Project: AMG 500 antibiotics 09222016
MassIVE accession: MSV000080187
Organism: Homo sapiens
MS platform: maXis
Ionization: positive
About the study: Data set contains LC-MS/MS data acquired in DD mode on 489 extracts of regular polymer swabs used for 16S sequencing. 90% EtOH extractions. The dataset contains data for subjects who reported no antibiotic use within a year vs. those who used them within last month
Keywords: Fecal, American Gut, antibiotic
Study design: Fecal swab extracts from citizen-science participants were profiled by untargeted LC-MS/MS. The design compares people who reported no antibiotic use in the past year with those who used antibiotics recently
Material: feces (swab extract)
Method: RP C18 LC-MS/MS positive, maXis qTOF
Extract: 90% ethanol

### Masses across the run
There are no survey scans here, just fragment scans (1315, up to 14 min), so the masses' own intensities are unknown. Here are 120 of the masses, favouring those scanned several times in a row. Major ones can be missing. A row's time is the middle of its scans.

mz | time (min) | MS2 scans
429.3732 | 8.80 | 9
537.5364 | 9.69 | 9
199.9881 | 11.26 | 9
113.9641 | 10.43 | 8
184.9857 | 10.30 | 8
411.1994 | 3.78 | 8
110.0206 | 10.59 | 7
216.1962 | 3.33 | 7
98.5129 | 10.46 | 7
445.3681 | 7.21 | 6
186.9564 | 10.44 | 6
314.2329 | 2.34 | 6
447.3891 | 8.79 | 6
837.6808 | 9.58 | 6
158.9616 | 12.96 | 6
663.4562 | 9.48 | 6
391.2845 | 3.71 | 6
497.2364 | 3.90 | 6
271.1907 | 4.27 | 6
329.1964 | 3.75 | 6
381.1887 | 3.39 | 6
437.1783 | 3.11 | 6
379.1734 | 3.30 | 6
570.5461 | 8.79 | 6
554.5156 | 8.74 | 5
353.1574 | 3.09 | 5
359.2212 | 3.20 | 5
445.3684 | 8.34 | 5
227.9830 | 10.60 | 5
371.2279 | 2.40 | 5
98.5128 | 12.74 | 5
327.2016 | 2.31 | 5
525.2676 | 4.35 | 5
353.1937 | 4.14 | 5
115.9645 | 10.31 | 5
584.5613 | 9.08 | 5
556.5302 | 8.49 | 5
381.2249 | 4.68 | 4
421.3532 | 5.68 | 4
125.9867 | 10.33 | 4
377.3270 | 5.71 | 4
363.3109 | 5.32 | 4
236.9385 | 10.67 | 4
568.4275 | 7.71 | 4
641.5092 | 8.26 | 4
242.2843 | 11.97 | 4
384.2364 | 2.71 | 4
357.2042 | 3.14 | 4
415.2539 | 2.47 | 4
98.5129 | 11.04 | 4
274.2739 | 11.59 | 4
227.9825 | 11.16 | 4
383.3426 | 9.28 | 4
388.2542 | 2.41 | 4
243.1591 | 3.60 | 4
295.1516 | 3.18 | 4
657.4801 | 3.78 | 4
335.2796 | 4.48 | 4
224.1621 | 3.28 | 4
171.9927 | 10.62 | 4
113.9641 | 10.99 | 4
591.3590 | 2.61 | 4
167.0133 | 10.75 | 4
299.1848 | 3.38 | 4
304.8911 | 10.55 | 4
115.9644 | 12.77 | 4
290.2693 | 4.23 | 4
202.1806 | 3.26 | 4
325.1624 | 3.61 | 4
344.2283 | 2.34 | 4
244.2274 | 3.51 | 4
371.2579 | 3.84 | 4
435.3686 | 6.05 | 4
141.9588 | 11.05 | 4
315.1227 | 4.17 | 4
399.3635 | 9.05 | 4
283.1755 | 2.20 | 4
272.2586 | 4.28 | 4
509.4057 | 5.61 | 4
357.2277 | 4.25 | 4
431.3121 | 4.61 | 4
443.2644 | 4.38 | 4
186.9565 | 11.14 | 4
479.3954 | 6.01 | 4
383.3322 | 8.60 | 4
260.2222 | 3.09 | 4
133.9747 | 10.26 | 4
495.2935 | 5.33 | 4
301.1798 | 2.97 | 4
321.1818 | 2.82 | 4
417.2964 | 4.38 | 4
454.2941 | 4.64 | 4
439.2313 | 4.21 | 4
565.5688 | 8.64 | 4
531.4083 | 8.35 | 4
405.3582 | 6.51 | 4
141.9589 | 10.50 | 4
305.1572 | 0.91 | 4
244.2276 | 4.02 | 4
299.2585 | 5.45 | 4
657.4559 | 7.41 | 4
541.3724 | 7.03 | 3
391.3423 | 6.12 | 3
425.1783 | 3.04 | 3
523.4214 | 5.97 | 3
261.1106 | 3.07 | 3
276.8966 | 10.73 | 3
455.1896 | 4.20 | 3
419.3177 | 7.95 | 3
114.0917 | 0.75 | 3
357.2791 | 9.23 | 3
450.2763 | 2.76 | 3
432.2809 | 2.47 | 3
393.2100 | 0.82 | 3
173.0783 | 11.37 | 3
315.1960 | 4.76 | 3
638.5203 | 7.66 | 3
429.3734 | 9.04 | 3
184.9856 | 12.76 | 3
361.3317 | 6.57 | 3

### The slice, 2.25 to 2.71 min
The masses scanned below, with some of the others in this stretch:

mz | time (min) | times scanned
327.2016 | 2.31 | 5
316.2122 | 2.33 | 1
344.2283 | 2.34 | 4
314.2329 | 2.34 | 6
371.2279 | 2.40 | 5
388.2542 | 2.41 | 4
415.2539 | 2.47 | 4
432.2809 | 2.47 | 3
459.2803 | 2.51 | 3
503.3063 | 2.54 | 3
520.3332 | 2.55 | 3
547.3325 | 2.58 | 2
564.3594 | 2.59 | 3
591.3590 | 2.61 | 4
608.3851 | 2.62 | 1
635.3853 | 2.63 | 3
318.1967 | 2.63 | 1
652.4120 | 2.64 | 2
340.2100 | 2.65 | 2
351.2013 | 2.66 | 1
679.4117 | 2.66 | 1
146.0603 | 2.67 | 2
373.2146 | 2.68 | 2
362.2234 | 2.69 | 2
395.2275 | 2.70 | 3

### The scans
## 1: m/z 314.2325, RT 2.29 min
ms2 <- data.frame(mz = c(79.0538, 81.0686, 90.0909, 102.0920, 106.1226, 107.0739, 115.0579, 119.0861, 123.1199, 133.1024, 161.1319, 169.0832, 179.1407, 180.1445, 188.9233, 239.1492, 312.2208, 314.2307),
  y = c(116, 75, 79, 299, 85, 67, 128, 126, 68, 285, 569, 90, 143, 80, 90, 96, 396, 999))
Ion formula probably C17H32NO4+.
Fragment ions: 79.0538: C6H7+ | 90.0909: C4H12NO+ | 102.0920: C5H12NO+ | 107.0739: C7H9N+• | 119.0861: C9H11+ | 133.1024: C10H13+ | 161.1319: C12H17+ | 314.2307: precursor

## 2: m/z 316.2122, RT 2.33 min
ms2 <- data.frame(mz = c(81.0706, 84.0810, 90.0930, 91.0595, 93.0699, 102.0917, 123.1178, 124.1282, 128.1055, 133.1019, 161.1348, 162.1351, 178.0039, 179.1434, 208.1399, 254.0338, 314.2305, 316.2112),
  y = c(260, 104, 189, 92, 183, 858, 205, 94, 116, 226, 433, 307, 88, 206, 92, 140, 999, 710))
Ion formula probably C16H30NO5+. This scan alone may not settle the call.

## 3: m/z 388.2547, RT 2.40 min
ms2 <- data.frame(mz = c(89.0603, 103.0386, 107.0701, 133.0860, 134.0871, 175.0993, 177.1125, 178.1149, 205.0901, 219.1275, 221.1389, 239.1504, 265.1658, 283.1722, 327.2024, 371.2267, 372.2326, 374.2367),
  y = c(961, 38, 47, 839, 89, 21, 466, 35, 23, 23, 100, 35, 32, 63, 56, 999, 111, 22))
Best structure, with high confidence: Octaethylene glycol, OCCOCCOCCOCCOCCOCCOCCOCCO (C16H34O9, [M+NH4]+). Likely class: Organooxygen compounds.
Fragment ions: 89.0603: C4H9O2+ (*CCOCCO) | 107.0701: C4H11O3+ (*OCCOCCO) | 133.0860: C6H13O3+ (*CCOCCOCCO) | 177.1125: C8H17O4+ (*CCOCCOCCOCCO) | 327.2024: C14H31O8+ (*OCCOCCOCCOCCOCCOCCOCCO) | 371.2267: C16H35O9+ loss of NH3
Ranked candidates for C16H34O9 [M+NH4]+: Octaethylene glycol, OCCOCCOCCOCCOCCOCCOCCOCCO: 90% | none of these: 10%

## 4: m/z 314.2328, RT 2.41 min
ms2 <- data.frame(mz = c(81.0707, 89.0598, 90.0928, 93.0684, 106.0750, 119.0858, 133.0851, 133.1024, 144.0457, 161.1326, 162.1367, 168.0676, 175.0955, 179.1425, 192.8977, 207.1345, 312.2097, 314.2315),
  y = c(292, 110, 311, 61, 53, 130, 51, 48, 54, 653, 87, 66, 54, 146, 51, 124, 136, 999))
Ion formula C17H32NO4+; adduct and structure open.
Fragment ions: 81.0707: C6H9+ | 119.0858: C9H11+ | 133.1024: C10H13+ | 161.1326: C12H17+ | 179.1425: C12H19O+ | 314.2315: precursor

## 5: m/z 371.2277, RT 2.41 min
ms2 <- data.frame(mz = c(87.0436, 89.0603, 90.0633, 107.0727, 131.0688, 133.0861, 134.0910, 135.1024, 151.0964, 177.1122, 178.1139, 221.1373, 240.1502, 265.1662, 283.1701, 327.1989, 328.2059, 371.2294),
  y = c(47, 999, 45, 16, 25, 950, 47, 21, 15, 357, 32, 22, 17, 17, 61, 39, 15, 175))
Comes out with scan 3, and together they fit one molecule, C16H34O9, as [M+NH4]+ there and [M+H]+ here. So this ion is probably C16H35O9+.
Fragment ions: 87.0436: C4H7O2+ | 89.0603: C4H9O2+ | 133.0861: C6H13O3+ | 177.1122: C8H17O4+ | 371.2294: precursor

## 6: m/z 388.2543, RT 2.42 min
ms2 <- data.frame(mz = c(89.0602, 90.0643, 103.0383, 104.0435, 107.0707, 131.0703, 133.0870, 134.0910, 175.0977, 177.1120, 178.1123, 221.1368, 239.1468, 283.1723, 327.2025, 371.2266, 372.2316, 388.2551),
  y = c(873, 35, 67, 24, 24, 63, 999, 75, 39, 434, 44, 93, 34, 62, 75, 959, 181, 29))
Best structure, with high confidence: Octaethylene glycol, OCCOCCOCCOCCOCCOCCOCCOCCO (C16H34O9, [M+NH4]+). Likely class: Organooxygen compounds.
Fragment ions: 89.0602: C4H9O2+ (*CCOCCO) | 103.0383: C4H7O3+ | 131.0703: C6H11O3+ | 133.0870: C6H13O3+ (*CCOCCOCCO) | 177.1120: C8H17O4+ (*CCOCCOCCOCCO) | 327.2025: C14H31O8+ (*OCCOCCOCCOCCOCCOCCOCCO) | 371.2266: C16H35O9+ loss of NH3 | 388.2551: precursor
Ranked candidates for C16H34O9 [M+NH4]+: Octaethylene glycol, OCCOCCOCCOCCOCCOCCOCCOCCO: 90% | none of these: 10%

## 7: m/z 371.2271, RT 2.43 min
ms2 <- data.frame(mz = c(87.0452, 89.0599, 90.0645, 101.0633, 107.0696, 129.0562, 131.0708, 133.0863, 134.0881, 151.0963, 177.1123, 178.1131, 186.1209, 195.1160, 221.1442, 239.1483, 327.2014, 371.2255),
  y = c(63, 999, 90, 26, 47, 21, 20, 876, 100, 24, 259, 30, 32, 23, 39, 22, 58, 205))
Elutes with scan 3, and the two masses fit one molecule, C16H34O9, as [M+NH4]+ there and [M+H]+ here. So this ion is probably C16H35O9+.
Fragment ions: 87.0452: C4H7O2+ | 89.0599: C4H9O2+ | 107.0696: C4H11O3+ | 133.0863: C6H13O3+ | 177.1123: C8H17O4+ | 327.2014: C14H31O8+ loss of C2H4O | 371.2255: precursor

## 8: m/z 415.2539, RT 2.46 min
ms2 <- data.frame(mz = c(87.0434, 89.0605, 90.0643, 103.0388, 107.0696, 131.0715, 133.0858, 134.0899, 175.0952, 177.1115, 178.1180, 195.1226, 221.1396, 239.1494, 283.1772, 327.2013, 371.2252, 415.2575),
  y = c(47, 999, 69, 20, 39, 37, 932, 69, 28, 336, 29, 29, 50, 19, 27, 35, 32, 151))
Neutral formula C18H38O10 ([M+H]+); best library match Nonaethylene glycol, SMILES OCCOCCOCCOCCOCCOCCOCCOCCOCCO.
Fragment ions: 87.0434: C4H7O2+ | 89.0605: C4H9O2+ (*CCOCCO) | 107.0696: C4H11O3+ (*OCCOCCO) | 131.0715: C6H11O3+ | 133.0858: C6H13O3+ (*CCOCCOCCO) | 177.1115: C8H17O4+ (*CCOCCOCCOCCO) | 195.1226: C8H19O5+ (*OCCOCCOCCOCCO) | 221.1396: C10H21O5+ (*CCOCCOCCOCCOCCO) | 239.1494: C10H23O6+ (*OCCOCCOCCOCCOCCO) | 283.1772: C12H27O7+ (*OCCOCCOCCOCCOCCOCCO) | 327.2013: C14H31O8+ (*OCCOCCOCCOCCOCCOCCOCCO) | 415.2575: precursor

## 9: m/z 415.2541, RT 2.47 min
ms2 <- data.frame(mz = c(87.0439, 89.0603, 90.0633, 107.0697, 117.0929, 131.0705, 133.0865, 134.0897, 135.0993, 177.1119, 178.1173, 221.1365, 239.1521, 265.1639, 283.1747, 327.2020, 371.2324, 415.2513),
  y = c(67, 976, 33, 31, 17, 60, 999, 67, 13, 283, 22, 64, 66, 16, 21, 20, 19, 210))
[M+H]+, C18H38O10, OCCOCCOCCOCCOCCOCCOCCOCCOCCO, Nonaethylene glycol [level 2]. Belongs to Organic oxygen compounds > Organooxygen compounds.
Fragment ions: 87.0439: C4H7O2+ | 89.0603: C4H9O2+ (*CCOCCO) | 107.0697: C4H11O3+ (*OCCOCCO) | 131.0705: C6H11O3+ | 133.0865: C6H13O3+ (*CCOCCOCCO) | 177.1119: C8H17O4+ (*CCOCCOCCOCCO) | 265.1639: C12H25O6+ (*CCOCCOCCOCCOCCOCCO) | 283.1747: C12H27O7+ (*OCCOCCOCCOCCOCCOCCO) | 327.2020: C14H31O8+ (*OCCOCCOCCOCCOCCOCCOCCO) | 415.2513: precursor

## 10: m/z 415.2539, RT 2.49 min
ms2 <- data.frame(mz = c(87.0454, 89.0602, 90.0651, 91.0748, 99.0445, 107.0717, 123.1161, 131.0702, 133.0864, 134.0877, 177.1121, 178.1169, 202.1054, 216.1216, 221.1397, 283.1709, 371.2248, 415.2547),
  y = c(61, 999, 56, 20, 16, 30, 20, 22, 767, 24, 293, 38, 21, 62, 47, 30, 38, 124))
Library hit: Nonaethylene glycol; C18H38O10; [M+H]+; OCCOCCOCCOCCOCCOCCOCCOCCOCCO. Regioisomers cannot be ruled out by MS2.
Fragment ions: 89.0602: C4H9O2+ (*CCOCCO) | 91.0748: C4H11O2+ (*CCOCCO) | 131.0702: C6H11O3+ | 133.0864: C6H13O3+ (*CCOCCOCCO) | 177.1121: C8H17O4+ (*CCOCCOCCOCCO) | 221.1397: C10H21O5+ (*CCOCCOCCOCCOCCO) | 415.2547: precursor

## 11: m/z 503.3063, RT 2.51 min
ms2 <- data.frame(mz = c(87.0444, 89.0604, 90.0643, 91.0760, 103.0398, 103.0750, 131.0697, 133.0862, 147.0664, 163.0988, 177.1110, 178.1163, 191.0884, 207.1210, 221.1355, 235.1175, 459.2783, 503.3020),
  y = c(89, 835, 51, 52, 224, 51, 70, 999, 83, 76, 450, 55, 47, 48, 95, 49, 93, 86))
Best structure, with high confidence: undecaethylene glycol, OCCOCCOCCOCCOCCOCCOCCOCCOCCOCCOCCO (C22H46O12, [M+H]+). Likely class: Organooxygen compounds.
Fragment ions: 87.0444: C4H7O2+ | 89.0604: C4H9O2+ (*CCOCCO) | 91.0760: C4H11O2+ (*CCOCCO) | 103.0398: C4H7O3+ | 103.0750: C5H11O2+ | 131.0697: C6H11O3+ | 133.0862: C6H13O3+ (*CCOCCOCCO) | 147.0664: C6H11O4+ | 235.1175: C10H19O6+ | 459.2783: C20H43O11+ loss of C2H4O | 503.3020: precursor
Ranked candidates for C22H46O12 [M+H]+: undecaethylene glycol, OCCOCCOCCOCCOCCOCCOCCOCCOCCOCCOCCO: 92% | none of these: 8%

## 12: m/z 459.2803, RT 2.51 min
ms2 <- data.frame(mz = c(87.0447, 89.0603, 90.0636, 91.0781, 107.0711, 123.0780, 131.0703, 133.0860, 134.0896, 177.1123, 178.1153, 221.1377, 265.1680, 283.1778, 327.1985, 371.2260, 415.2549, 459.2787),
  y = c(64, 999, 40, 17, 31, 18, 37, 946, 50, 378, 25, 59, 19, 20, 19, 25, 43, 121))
Formula C20H42O11, ion [M+H]+. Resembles decaethylene glycol (OCCOCCOCCOCCOCCOCCOCCOCCOCCOCCO) but not peak for peak; possibly an isomer.
Fragment ions: 87.0447: C4H7O2+ | 89.0603: C4H9O2+ | 107.0711: C4H11O3+ | 131.0703: C6H11O3+ | 133.0860: C6H13O3+ | 177.1123: C8H17O4+ | 221.1377: C10H21O5+ | 371.2260: C16H35O9+ loss of C4H8O2 | 415.2549: C18H39O10+ loss of C2H4O | 459.2787: precursor

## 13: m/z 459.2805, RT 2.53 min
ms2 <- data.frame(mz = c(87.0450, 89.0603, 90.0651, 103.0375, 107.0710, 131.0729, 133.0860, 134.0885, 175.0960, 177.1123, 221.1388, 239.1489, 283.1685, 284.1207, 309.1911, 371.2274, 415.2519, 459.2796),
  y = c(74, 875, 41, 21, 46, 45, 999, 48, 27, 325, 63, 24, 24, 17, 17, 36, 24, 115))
[M+H]+ of C20H42O11. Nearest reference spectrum decaethylene glycol, OCCOCCOCCOCCOCCOCCOCCOCCOCCOCCO; the fit is partial, so an isomer is as likely. Class: Organic oxygen compounds > Organooxygen compounds.
Fragment ions: 87.0450: C4H7O2+ | 89.0603: C4H9O2+ | 107.0710: C4H11O3+ | 133.0860: C6H13O3+ | 175.0960: C8H15O4+ | 177.1123: C8H17O4+ | 221.1388: C10H21O5+ | 239.1489: C10H23O6+ | 309.1911: C14H29O7+ | 371.2274: C16H35O9+ loss of C4H8O2 | 415.2519: C18H39O10+ loss of C2H4O | 459.2796: precursor

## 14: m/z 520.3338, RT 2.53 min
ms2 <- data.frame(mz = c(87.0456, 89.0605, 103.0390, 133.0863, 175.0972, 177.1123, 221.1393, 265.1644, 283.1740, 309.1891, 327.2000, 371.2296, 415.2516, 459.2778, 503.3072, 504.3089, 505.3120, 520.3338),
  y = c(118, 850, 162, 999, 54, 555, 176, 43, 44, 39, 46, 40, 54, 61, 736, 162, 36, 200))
Elutes with scan 11, and the two masses fit one molecule, C22H46O12, as [M+H]+ there and [M+NH4]+ here. [M+NH4]+ of C22H46O12. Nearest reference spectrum undecaethylene glycol, OCCOCCOCCOCCOCCOCCOCCOCCOCCOCCOCCO; the fit is partial, so an isomer is as likely.
Fragment ions: 89.0605: C4H9O2+ | 133.0863: C6H13O3+ | 175.0972: C8H15O4+ | 177.1123: C8H17O4+ | 221.1393: C10H21O5+ | 503.3072: C22H47O12+ loss of NH3 | 520.3338: precursor

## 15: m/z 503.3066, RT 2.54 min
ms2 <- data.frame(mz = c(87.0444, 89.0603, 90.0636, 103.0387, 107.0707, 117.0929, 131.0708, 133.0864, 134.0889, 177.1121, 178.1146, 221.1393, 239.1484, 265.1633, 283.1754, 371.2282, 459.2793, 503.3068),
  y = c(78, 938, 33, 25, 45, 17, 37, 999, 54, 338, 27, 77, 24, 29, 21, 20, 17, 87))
Putatively undecaethylene glycol (C22H46O12, [M+H]+): C(COCCOCCO)OCCOCCOCCOCCOCCOCCOCCOCCO Stereochemistry is not determined. Compound class: Organooxygen compounds.
Fragment ions: 87.0444: C4H7O2+ | 89.0603: C4H9O2+ (*CCOCCO) | 107.0707: C4H11O3+ (*OCCOCCO) | 131.0708: C6H11O3+ | 133.0864: C6H13O3+ (*CCOCCOCCO) | 177.1121: C8H17O4+ (*CCOCCOCCOCCO) | 221.1393: C10H21O5+ (*CCOCCOCCOCCOCCO) | 239.1484: C10H23O6+ (*OCCOCCOCCOCCOCCO) | 265.1633: C12H25O6+ (*CCOCCOCCOCCOCCOCCO) | 283.1754: C12H27O7+ (*OCCOCCOCCOCCOCCOCCO) | 503.3068: precursor

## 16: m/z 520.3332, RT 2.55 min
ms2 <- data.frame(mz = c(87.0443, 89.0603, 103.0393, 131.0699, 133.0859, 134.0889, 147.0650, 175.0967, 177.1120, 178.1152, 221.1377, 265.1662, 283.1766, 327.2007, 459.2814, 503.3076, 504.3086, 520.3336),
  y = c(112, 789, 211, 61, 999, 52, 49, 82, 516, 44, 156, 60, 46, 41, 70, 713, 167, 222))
Elutes with scan 11, and the two masses fit one molecule, C22H46O12, as [M+H]+ there and [M+NH4]+ here. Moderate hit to undecaethylene glycol, OCCOCCOCCOCCOCCOCCOCCOCCOCCOCCOCCO; C22H46O12 as [M+NH4]+. The formula is firmer than the structure.
Fragment ions: 87.0443: C4H7O2+ | 89.0603: C4H9O2+ | 131.0699: C6H11O3+ | 133.0859: C6H13O3+ | 175.0967: C8H15O4+ | 177.1120: C8H17O4+ | 221.1377: C10H21O5+ | 503.3076: C22H47O12+ loss of NH3 | 520.3336: precursor

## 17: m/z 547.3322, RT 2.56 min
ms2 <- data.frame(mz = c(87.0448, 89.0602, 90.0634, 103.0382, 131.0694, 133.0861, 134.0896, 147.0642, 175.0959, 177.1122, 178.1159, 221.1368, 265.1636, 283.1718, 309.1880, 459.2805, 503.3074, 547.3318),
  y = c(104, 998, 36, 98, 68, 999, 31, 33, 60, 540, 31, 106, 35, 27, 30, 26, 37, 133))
[M+H]+ of C24H50O13, probably dodecaethylene glycol, OCCOCCOCCOCCOCCOCCOCCOCCOCCOCCOCCOCCO.
Fragment ions: 87.0448: C4H7O2+ | 89.0602: C4H9O2+ (*CCOCCO) | 103.0382: C4H7O3+ | 131.0694: C6H11O3+ | 133.0861: C6H13O3+ (*CCOCCOCCO) | 175.0959: C8H15O4+ | 177.1122: C8H17O4+ (*CCOCCOCCOCCO) | 547.3318: precursor
Ranked candidates for C24H50O13 [M+H]+: dodecaethylene glycol, OCCOCCOCCOCCOCCOCCOCCOCCOCCOCCOCCOCCO: 70% | none of these: 30%

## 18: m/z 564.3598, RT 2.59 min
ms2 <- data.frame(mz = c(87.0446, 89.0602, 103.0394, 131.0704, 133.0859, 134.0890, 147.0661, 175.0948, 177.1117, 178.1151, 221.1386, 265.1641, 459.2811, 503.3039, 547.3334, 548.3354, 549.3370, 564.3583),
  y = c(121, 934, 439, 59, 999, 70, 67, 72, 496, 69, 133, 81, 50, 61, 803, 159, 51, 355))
Comes out with scan 17, and together they fit one molecule, C24H50O13, as [M+H]+ there and [M+NH4]+ here. C24H50O13, [M+NH4]+: dodecaethylene glycol or an isomer (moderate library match). OCCOCCOCCOCCOCCOCCOCCOCCOCCOCCOCCOCCO. Belongs to Organic oxygen compounds / Organooxygen compounds.
Fragment ions: 87.0446: C4H7O2+ | 89.0602: C4H9O2+ | 131.0704: C6H11O3+ | 133.0859: C6H13O3+ | 177.1117: C8H17O4+ | 221.1386: C10H21O5+ | 265.1641: C12H25O6+ | 503.3039: C22H47O12+ loss of C2H7NO | 547.3334: C24H51O13+ loss of NH3 | 564.3583: precursor

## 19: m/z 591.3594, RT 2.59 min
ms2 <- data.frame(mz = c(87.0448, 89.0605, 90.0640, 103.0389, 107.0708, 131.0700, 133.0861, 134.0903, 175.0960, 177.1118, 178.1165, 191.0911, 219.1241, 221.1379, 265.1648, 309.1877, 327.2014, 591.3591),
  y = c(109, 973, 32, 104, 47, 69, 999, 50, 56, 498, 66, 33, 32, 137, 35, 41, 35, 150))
C26H54O14, [M+H]+: HO-PEG13-OH or an isomer (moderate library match). OCCOCCOCCOCCOCCOCCOCCOCCOCCOCCOCCOCCOCCO.
Fragment ions: 87.0448: C4H7O2+ | 89.0605: C4H9O2+ | 131.0700: C6H11O3+ | 133.0861: C6H13O3+ | 175.0960: C8H15O4+ | 177.1118: C8H17O4+ | 221.1379: C10H21O5+ | 265.1648: C12H25O6+ | 591.3591: precursor

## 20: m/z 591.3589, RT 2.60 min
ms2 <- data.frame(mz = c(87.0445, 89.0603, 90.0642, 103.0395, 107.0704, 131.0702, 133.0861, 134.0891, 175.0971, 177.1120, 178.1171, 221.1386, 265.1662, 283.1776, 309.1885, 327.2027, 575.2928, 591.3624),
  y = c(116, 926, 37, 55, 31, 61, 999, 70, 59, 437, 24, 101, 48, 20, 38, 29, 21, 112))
C26H54O14, seen as [M+H]+. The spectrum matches HO-PEG13-OH, OCCOCCOCCOCCOCCOCCOCCOCCOCCOCCOCCOCCOCCO (MSI level 2). Stereochemistry is not determined.
Fragment ions: 87.0445: C4H7O2+ | 89.0603: C4H9O2+ (*CCOCCO) | 131.0702: C6H11O3+ | 133.0861: C6H13O3+ (*CCOCCOCCO) | 175.0971: C8H15O4+ | 177.1120: C8H17O4+ (*CCOCCOCCOCCO) | 221.1386: C10H21O5+ (*CCOCCOCCOCCOCCO) | 265.1662: C12H25O6+ (*CCOCCOCCOCCOCCOCCO) | 591.3624: precursor

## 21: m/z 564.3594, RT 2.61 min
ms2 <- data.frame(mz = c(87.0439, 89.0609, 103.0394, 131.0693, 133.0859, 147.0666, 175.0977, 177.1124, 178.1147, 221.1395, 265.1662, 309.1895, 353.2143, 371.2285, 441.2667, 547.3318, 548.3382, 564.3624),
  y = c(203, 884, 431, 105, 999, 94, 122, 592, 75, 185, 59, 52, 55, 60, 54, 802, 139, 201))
Comes out with scan 17, and the two masses fit one molecule, C24H50O13, as [M+H]+ there and [M+NH4]+ here. Formula C24H50O13, ion [M+NH4]+. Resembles dodecaethylene glycol (OCCOCCOCCOCCOCCOCCOCCOCCOCCOCCOCCOCCO) but not peak for peak; possibly an isomer.
Fragment ions: 87.0439: C4H7O2+ | 89.0609: C4H9O2+ | 133.0859: C6H13O3+ | 175.0977: C8H15O4+ | 177.1124: C8H17O4+ | 221.1395: C10H21O5+ | 265.1662: C12H25O6+ | 309.1895: C14H29O7+ | 547.3318: C24H51O13+ loss of NH3 | 564.3624: precursor

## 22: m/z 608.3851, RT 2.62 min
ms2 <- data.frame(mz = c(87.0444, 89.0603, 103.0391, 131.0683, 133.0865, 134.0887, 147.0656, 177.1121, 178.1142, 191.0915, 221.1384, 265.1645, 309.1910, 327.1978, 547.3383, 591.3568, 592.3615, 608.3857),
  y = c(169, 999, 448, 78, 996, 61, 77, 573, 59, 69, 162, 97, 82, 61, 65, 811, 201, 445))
Appears at about the same time as scan 20, and the two masses fit one molecule, C26H54O14, as [M+H]+ there and [M+NH4]+ here. [M+NH4]+ of C26H54O14. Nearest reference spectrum HO-PEG13-OH, OCCOCCOCCOCCOCCOCCOCCOCCOCCOCCOCCOCCOCCO; the fit is partial, so an isomer is as likely.
Fragment ions: 87.0444: C4H7O2+ | 89.0603: C4H9O2+ | 133.0865: C6H13O3+ | 177.1121: C8H17O4+ | 221.1384: C10H21O5+ | 265.1645: C12H25O6+ | 309.1910: C14H29O7+ | 608.3857: precursor

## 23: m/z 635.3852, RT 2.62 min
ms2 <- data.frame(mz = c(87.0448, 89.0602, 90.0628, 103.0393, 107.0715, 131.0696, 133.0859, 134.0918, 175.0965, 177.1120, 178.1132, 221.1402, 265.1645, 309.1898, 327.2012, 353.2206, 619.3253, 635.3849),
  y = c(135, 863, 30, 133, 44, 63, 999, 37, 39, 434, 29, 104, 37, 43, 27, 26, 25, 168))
[M+H]+ of C28H58O15, probably HO-PEG14-OH, OCCOCCOCCOCCOCCOCCOCCOCCOCCOCCOCCOCCOCCOCCO. Likely class: Organooxygen compounds.
Fragment ions: 87.0448: C4H7O2+ | 89.0602: C4H9O2+ (*CCOCCO) | 103.0393: C4H7O3+ | 107.0715: C4H11O3+ (*OCCOCCO) | 131.0696: C6H11O3+ | 133.0859: C6H13O3+ (*CCOCCOCCO) | 177.1120: C8H17O4+ (*CCOCCOCCOCCO) | 309.1898: C14H29O7+ (*CCOCCOCCOCCOCCOCCOCCO) | 635.3849: precursor
Ranked candidates for C28H58O15 [M+H]+: HO-PEG14-OH, OCCOCCOCCOCCOCCOCCOCCOCCOCCOCCOCCOCCOCCOCCO: 80% | none of these: 20%

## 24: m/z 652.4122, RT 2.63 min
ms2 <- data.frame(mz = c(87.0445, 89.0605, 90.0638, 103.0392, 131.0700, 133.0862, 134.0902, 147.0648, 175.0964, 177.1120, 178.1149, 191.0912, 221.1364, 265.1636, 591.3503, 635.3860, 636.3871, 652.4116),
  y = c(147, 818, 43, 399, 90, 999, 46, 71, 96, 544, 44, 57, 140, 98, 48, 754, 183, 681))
Elutes with scan 23, and together they fit one molecule, C28H58O15, as [M+H]+ there and [M+NH4]+ here. Formula C28H58O15, ion [M+NH4]+. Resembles HO-PEG14-OH (OCCOCCOCCOCCOCCOCCOCCOCCOCCOCCOCCOCCOCCOCCO) but not peak for peak; possibly an isomer.
Fragment ions: 87.0445: C4H7O2+ | 89.0605: C4H9O2+ | 131.0700: C6H11O3+ | 133.0862: C6H13O3+ | 175.0964: C8H15O4+ | 177.1120: C8H17O4+ | 635.3860: C28H59O15+ loss of NH3 | 652.4116: precursor

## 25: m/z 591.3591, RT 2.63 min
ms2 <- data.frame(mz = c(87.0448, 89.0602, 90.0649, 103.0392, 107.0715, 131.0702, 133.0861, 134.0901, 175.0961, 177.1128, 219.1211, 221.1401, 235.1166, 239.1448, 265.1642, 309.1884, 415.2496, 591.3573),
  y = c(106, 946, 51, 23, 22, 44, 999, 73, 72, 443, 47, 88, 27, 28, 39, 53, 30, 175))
C26H54O14, [M+H]+: HO-PEG13-OH or an isomer (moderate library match). C(COCCOCCOCCOCCOCCOCCO)OCCOCCOCCOCCOCCOCCO.
Fragment ions: 87.0448: C4H7O2+ | 89.0602: C4H9O2+ | 131.0702: C6H11O3+ | 133.0861: C6H13O3+ | 175.0961: C8H15O4+ | 177.1128: C8H17O4+ | 221.1401: C10H21O5+ | 265.1642: C12H25O6+ | 591.3573: precursor

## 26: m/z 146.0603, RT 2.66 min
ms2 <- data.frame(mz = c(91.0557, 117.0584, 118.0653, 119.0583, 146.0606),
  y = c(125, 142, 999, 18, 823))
Ion formula C9H8NO+; adduct and structure open.
Fragment ions: 117.0584: C8H7N+• | 118.0653: C8H8N+ loss of CO | 146.0606: precursor

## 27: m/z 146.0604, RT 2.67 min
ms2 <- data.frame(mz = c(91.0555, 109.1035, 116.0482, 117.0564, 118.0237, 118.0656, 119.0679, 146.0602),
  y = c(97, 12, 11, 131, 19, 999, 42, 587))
Ion formula C9H8NO+; adduct and structure open.
Fragment ions: 117.0564: C8H7N+• | 118.0656: C8H8N+ loss of CO | 146.0602: precursor

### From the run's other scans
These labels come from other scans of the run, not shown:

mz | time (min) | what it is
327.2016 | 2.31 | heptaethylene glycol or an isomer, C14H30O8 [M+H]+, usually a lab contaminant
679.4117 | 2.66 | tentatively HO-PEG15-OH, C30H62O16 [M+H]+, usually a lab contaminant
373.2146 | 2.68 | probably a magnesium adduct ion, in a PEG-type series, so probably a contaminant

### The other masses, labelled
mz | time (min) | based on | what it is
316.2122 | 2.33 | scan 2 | tentatively C16H30NO5+
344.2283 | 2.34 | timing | probably [M+NH4]+ of the molecule that gives 327.2016 (heptaethylene glycol or an isomer), usually a lab contaminant
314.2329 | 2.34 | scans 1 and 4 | tentatively C17H32NO4+
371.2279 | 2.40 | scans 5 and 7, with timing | probably [M+H]+ of the molecule that gives 388.2542 (Octaethylene glycol), usually a lab contaminant
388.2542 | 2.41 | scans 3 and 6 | Octaethylene glycol, C16H34O9 [M+NH4]+, usually a lab contaminant
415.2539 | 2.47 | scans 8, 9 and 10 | putatively Nonaethylene glycol, C18H38O10 [M+H]+, usually a lab contaminant
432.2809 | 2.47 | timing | probably [M+NH4]+ of the molecule that gives 415.2539 (putatively Nonaethylene glycol), usually a lab contaminant
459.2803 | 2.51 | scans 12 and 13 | tentatively decaethylene glycol or an isomer, C20H42O11 [M+H]+, usually a lab contaminant
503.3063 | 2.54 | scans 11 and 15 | undecaethylene glycol, C22H46O12 [M+H]+, usually a lab contaminant
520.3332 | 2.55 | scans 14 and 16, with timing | probably [M+NH4]+ of the molecule that gives 503.3063 (undecaethylene glycol), usually a lab contaminant
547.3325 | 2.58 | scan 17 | likely dodecaethylene glycol, C24H50O13 [M+H]+, usually a lab contaminant
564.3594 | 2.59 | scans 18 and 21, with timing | probably [M+NH4]+ of the molecule that gives 547.3325 (likely dodecaethylene glycol), usually a lab contaminant
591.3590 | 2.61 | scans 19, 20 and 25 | putatively HO-PEG13-OH, C26H54O14 [M+H]+, usually a lab contaminant
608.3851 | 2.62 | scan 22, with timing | probably [M+NH4]+ of the molecule that gives 591.3590 (putatively HO-PEG13-OH), usually a lab contaminant
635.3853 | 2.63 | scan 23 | likely HO-PEG14-OH, C28H58O15 [M+H]+, usually a lab contaminant
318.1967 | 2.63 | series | probably an ethoxylated polymer, one of a series 44.026 Da apart in neutral mass
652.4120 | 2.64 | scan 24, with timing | probably [M+NH4]+ of the molecule that gives 635.3853 (likely HO-PEG14-OH), usually a lab contaminant
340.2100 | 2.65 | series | probably an ethoxylated polymer, one of a series 44.026 Da apart in neutral mass
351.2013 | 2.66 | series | probably an ethoxylated polymer, one of a series 44.026 Da apart in neutral mass
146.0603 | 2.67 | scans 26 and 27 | C9H8NO+
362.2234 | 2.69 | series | probably an ethoxylated polymer, one of a series 44.026 Da apart in neutral mass
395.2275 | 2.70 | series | probably an ethoxylated polymer, one of a series 44.026 Da apart in neutral mass

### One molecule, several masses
- At 2.31 min, 2 masses probably come from one molecule, heptaethylene glycol or an isomer (C14H30O8), usually a lab contaminant: 327.2016 [M+H]+ and 344.2283 [M+NH4]+.
- At 2.41 min, 2 masses probably come from one molecule, Octaethylene glycol (C16H34O9), usually a lab contaminant: 388.2542 [M+NH4]+ and 371.2279 [M+H]+.
- At 2.47 min, 2 masses probably come from one molecule, putatively Nonaethylene glycol (C18H38O10), usually a lab contaminant: 415.2539 [M+H]+ and 432.2809 [M+NH4]+.
- At 2.54 min, 2 masses probably come from one molecule, undecaethylene glycol (C22H46O12), usually a lab contaminant: 503.3063 [M+H]+ and 520.3332 [M+NH4]+.
- At 2.58 min, 2 masses probably come from one molecule, likely dodecaethylene glycol (C24H50O13), usually a lab contaminant: 547.3325 [M+H]+ and 564.3594 [M+NH4]+.
- At 2.61 min, 2 masses probably come from one molecule, putatively HO-PEG13-OH (C26H54O14), usually a lab contaminant: 591.3590 [M+H]+ and 608.3851 [M+NH4]+.
- At 2.63 min, 2 masses probably come from one molecule, likely HO-PEG14-OH (C28H58O15), usually a lab contaminant: 635.3853 [M+H]+ and 652.4120 [M+NH4]+.